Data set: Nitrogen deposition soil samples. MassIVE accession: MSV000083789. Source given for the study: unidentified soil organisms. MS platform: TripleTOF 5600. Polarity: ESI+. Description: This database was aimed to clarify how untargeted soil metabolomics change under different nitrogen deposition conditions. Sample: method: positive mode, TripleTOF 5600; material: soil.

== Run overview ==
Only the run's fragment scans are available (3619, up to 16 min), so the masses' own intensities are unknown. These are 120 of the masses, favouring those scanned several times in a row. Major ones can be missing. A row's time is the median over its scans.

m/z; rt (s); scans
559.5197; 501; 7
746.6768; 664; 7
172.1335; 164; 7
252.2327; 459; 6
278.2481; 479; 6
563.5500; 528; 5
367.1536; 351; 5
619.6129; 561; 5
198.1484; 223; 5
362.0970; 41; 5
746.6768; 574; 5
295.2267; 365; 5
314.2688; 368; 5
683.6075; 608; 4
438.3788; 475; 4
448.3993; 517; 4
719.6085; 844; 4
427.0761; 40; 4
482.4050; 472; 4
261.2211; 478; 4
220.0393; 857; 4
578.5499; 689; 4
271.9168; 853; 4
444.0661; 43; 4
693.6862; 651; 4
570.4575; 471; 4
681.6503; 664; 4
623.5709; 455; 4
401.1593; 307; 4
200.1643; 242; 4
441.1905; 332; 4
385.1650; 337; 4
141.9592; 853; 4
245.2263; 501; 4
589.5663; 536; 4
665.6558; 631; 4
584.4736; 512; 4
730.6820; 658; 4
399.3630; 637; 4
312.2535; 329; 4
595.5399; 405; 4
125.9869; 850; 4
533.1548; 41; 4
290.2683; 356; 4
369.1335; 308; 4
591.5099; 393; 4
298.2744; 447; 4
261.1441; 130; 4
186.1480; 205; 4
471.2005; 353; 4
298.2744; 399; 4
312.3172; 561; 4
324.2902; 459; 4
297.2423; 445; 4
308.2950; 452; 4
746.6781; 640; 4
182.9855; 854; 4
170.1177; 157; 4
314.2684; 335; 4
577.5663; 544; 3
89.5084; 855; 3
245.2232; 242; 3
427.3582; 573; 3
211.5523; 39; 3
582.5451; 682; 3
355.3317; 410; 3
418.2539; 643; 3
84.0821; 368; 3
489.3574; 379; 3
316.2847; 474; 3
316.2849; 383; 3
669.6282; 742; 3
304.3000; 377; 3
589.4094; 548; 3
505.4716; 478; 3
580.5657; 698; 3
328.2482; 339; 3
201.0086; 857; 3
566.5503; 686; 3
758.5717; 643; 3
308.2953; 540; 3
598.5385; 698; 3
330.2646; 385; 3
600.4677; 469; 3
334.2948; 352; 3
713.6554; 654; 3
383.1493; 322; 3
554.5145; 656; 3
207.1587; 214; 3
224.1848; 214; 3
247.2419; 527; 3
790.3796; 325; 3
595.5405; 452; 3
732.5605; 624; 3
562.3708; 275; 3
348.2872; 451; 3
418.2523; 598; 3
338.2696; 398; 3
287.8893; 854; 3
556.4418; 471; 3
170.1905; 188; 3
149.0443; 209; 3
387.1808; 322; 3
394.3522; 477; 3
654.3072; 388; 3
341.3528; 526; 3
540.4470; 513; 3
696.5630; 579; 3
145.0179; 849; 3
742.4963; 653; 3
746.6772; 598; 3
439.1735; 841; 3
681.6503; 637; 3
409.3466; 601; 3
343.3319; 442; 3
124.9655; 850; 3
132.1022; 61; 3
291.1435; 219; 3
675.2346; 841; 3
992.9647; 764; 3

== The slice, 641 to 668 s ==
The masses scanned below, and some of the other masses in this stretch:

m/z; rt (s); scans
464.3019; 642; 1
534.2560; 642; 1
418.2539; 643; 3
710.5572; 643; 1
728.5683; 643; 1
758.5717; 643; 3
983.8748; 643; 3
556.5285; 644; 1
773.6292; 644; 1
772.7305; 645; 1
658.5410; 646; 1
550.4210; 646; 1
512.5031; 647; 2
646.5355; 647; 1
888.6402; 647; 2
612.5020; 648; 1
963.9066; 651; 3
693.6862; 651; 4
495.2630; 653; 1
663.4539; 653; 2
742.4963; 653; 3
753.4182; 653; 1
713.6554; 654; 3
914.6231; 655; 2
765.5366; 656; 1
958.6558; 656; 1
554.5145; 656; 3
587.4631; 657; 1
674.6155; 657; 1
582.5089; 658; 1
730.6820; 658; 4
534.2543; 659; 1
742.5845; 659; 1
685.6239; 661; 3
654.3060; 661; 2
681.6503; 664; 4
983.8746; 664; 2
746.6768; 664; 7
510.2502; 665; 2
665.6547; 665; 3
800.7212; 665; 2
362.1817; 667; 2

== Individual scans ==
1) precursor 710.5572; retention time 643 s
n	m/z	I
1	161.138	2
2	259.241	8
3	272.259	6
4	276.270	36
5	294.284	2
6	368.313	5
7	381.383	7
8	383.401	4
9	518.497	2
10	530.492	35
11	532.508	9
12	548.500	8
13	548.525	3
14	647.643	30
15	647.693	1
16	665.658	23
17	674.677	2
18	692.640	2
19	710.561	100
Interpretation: The ion is C41H76NO8+. (p = 0.94). Class: Sphingolipids.
Peak formulas, by exact mass: 259.241 C19H31+; 272.259 C16H34NO2+; 276.270 C19H34N+; 518.497 C34H64NO2+; 530.492 C35H64NO2+; 532.508 C35H66NO2+; 710.561 C41H76NO8+ (precursor)

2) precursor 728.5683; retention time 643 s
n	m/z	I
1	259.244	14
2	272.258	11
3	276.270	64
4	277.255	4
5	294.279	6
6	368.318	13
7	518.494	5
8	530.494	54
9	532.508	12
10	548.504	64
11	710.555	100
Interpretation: The ion is C41H78NO9+. (p = 0.95).
Peak formulas, by exact mass: 259.244 C19H31+; 272.258 C16H34NO2+; 276.270 C19H34N+; 294.279 C19H36NO+; 368.318 C22H42NO3+; 518.494 C34H64NO2+; 530.494 C35H64NO2+; 532.508 C35H66NO2+; 548.504 C35H66NO3+; 710.555 C41H76NO8+

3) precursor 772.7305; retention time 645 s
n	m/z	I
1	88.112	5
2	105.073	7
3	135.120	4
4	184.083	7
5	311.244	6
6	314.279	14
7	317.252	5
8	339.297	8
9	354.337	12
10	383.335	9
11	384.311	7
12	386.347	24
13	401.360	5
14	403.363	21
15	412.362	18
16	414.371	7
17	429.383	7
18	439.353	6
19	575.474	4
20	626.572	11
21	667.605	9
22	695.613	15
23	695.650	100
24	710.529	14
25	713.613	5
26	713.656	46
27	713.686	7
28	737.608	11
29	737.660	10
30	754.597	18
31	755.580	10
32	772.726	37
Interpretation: Losses from the precursor: C3H9N to 713.656. By mass alone: 88.112 C5H14N+.

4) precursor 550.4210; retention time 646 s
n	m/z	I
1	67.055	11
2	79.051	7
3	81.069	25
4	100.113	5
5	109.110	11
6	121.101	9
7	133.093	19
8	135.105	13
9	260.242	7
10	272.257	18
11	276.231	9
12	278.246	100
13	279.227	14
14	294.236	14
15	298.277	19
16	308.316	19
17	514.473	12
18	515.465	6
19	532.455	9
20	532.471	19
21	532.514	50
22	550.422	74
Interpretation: By mass alone: 121.101 C9H13+, 67.055 C5H7+.

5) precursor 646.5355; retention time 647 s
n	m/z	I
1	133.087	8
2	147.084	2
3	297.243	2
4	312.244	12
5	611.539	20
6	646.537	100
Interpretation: Ion formula probably C38H73NNaO5+. Another ion of the same compound would help confirm this. (p = 0.83).
Peak formulas, by exact mass: 297.243 C18H33O3+; 646.537 C38H73NNaO5+ (precursor)

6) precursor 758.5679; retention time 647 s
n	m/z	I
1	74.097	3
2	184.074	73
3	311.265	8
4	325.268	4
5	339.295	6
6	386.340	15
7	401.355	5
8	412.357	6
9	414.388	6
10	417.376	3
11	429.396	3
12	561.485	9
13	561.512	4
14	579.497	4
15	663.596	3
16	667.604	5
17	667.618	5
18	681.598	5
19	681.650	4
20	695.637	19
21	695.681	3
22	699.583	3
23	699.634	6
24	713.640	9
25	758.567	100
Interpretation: Level 3: PC 34:2 | C42H80NO8P | [M+H]+.
Peak formulas, by exact mass: 74.097 C4H12N+; 184.074 C5H15NO4P+; 412.357 C28H46NO+; 417.376 C28H49O2+; 429.396 C26H53O4+; 561.485 C36H65O4+; 579.497 C36H67O5+; 663.596 C42H79O5+; 758.567 C42H81NO8P+ (precursor)

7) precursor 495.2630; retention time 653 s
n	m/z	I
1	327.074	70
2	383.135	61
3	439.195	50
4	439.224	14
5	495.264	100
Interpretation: Ion formula probably C30H40O4P+. Possibly formed in the source. Some main peaks are unassigned, so the spectrum may be mixed.

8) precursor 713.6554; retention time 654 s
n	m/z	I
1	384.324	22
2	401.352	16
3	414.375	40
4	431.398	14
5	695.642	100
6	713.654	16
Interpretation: Ion formula probably C46H85N2O3+. (p = 0.65).
Peak formulas, by exact mass: 401.352 C26H45N2O+; 414.375 C28H48NO+; 431.398 C28H51N2O+; 695.642 C46H83N2O2+; 713.654 C46H85N2O3+ (precursor)

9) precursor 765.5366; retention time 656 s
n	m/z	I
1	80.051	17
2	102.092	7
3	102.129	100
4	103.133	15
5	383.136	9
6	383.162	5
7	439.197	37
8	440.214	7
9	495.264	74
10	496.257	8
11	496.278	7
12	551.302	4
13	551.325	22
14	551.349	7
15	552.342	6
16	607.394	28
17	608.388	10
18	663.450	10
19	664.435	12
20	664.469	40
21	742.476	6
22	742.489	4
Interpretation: By mass alone: 102.129 C6H16N+, 102.092 C5H12NO+.

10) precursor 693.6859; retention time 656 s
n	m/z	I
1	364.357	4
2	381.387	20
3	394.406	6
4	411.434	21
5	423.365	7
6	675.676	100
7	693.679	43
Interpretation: Ion formula probably C44H89N2O3+. (p = 0.68).
Peak formulas, by exact mass: 364.357 C24H46NO+; 381.387 C24H49N2O+; 394.406 C26H52NO+; 411.434 C26H55N2O+; 675.676 C44H87N2O2+

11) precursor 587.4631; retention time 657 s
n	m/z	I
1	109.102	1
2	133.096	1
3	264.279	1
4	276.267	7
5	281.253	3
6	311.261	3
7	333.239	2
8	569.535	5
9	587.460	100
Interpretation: By mass alone: 133.096 C5H13N2O2+, 109.102 C8H13+.

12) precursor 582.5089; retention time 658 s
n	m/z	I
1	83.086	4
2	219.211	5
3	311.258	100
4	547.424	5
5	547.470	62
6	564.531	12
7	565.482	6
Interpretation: [M+NH4]+ of DG 16:1_16:1, C35H64O5 (rule-based lipid annotation).
Peak formulas, by exact mass: 83.086 C6H11+; 219.211 C16H27+; 311.258 C19H35O3+; 547.470 C35H63O4+; 565.482 C35H65O5+

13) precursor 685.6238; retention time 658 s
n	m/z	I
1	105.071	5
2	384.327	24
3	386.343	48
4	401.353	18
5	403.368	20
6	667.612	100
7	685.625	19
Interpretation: Ion formula probably C44H81N2O3+. (p = 0.59).
Peak formulas, by exact mass: 105.071 C8H9+; 384.327 C26H42NO+; 386.343 C26H44NO+; 401.353 C26H45N2O+; 403.368 C26H47N2O+; 667.612 C44H79N2O2+; 685.625 C44H81N2O3+ (precursor)

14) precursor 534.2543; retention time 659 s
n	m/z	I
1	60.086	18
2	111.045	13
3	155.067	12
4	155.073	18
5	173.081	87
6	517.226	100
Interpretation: The ion is best explained as C20H36N7O10+.
Peak formulas, by exact mass: 111.045 C6H7O2+; 155.073 C11H9N+•; 173.081 C8H13O4+; 517.226 C20H33N6O10+

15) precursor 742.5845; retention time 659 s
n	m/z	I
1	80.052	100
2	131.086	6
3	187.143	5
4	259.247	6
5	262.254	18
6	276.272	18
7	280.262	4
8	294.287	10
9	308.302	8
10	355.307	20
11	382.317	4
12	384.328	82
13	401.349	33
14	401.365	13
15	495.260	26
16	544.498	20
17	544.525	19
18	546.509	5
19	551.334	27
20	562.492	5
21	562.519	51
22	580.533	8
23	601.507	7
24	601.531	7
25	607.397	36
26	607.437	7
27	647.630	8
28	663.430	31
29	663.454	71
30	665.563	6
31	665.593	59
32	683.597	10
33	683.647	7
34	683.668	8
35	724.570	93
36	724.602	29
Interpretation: Ion formula probably C42H80NO9+. (p = 0.82). Class: Sphingolipids.
Peak formulas, by exact mass: 131.086 C10H11+; 262.254 C18H32N+; 280.262 C18H34NO+; 384.328 C26H42NO+; 544.498 C32H66NO5+; 544.525 C37H68O2+•; 546.509 C32H68NO5+; 562.519 C36H68NO3+; 580.533 C36H70NO4+; 601.507 C35H69O7+; 724.570 C42H78NO8+

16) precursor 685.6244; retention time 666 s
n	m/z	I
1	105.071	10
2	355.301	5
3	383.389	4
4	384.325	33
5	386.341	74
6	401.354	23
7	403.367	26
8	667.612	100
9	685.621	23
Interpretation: Likely formula C44H80N2O3 ([M+H]+, ion C44H81N2O3+). (p = 0.88). Class: Fatty Acyls.
Peak formulas, by exact mass: 105.071 C8H9+; 355.301 C25H39O+; 383.389 C25H51O2+; 384.325 C26H42NO+; 386.341 C26H44NO+; 401.354 C26H45N2O+; 403.367 C26H47N2O+; 667.612 C44H79N2O2+; 685.621 C44H81N2O3+ (precursor)
Ranked candidates for C44H80N2O3 [M+H]+: CCCCCCCCCCCCCCCCCC(=O)NCc1cccc(CNC(=O)CCCCCCCCCCC(O)CCCCCC)c1: 0.12; CCCCCCCCCCCCCCCCCC(=O)NCc1cccc(CNC(=O)CCCCCCCCCCCCCCCCCO)c1 (in silico): 0.03; something else: 0.85

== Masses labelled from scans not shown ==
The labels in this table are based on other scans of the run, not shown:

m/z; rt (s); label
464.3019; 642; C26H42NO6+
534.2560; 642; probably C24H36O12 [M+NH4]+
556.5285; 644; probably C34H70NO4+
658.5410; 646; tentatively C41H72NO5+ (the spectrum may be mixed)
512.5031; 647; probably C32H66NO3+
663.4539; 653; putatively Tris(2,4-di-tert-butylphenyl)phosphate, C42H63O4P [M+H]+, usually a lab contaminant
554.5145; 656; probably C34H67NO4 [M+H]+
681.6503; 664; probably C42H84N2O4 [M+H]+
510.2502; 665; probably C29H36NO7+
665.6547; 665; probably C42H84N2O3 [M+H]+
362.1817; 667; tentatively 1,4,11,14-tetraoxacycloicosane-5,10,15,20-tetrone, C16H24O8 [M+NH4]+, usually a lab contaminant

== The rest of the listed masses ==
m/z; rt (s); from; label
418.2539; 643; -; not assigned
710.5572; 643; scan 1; C41H76NO8+
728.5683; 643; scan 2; C41H78NO9+
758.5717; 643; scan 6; PC 34:2, C42H80NO8P [M+H]+
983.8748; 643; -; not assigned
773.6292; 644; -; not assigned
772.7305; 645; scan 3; not assigned
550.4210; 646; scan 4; not assigned
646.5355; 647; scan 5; tentatively C38H73NNaO5+
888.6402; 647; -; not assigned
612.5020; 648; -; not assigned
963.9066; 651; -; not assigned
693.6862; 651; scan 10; tentatively C44H89N2O3+
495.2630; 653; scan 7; tentatively C30H40O4P+ (the spectrum may be mixed)
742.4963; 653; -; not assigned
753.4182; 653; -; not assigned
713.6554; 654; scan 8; tentatively C46H85N2O3+
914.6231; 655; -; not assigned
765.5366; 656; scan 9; not assigned
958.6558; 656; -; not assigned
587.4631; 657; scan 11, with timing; probably [M+Na]+ of the molecule that gives 582.5089 (DG 16:1_16:1)
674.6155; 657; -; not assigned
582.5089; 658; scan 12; DG 16:1_16:1, C35H64O5 [M+NH4]+
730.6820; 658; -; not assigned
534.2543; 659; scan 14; C20H36N7O10+
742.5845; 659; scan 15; tentatively C42H80NO9+
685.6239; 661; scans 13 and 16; probably C44H80N2O3 [M+H]+
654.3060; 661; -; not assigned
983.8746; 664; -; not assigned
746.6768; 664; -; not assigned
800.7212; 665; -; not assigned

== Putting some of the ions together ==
- At 658 s, 2 masses probably come from one molecule, DG 16:1_16:1 (C35H64O5): 582.5089 [M+NH4]+ and 587.4631 [M+Na]+.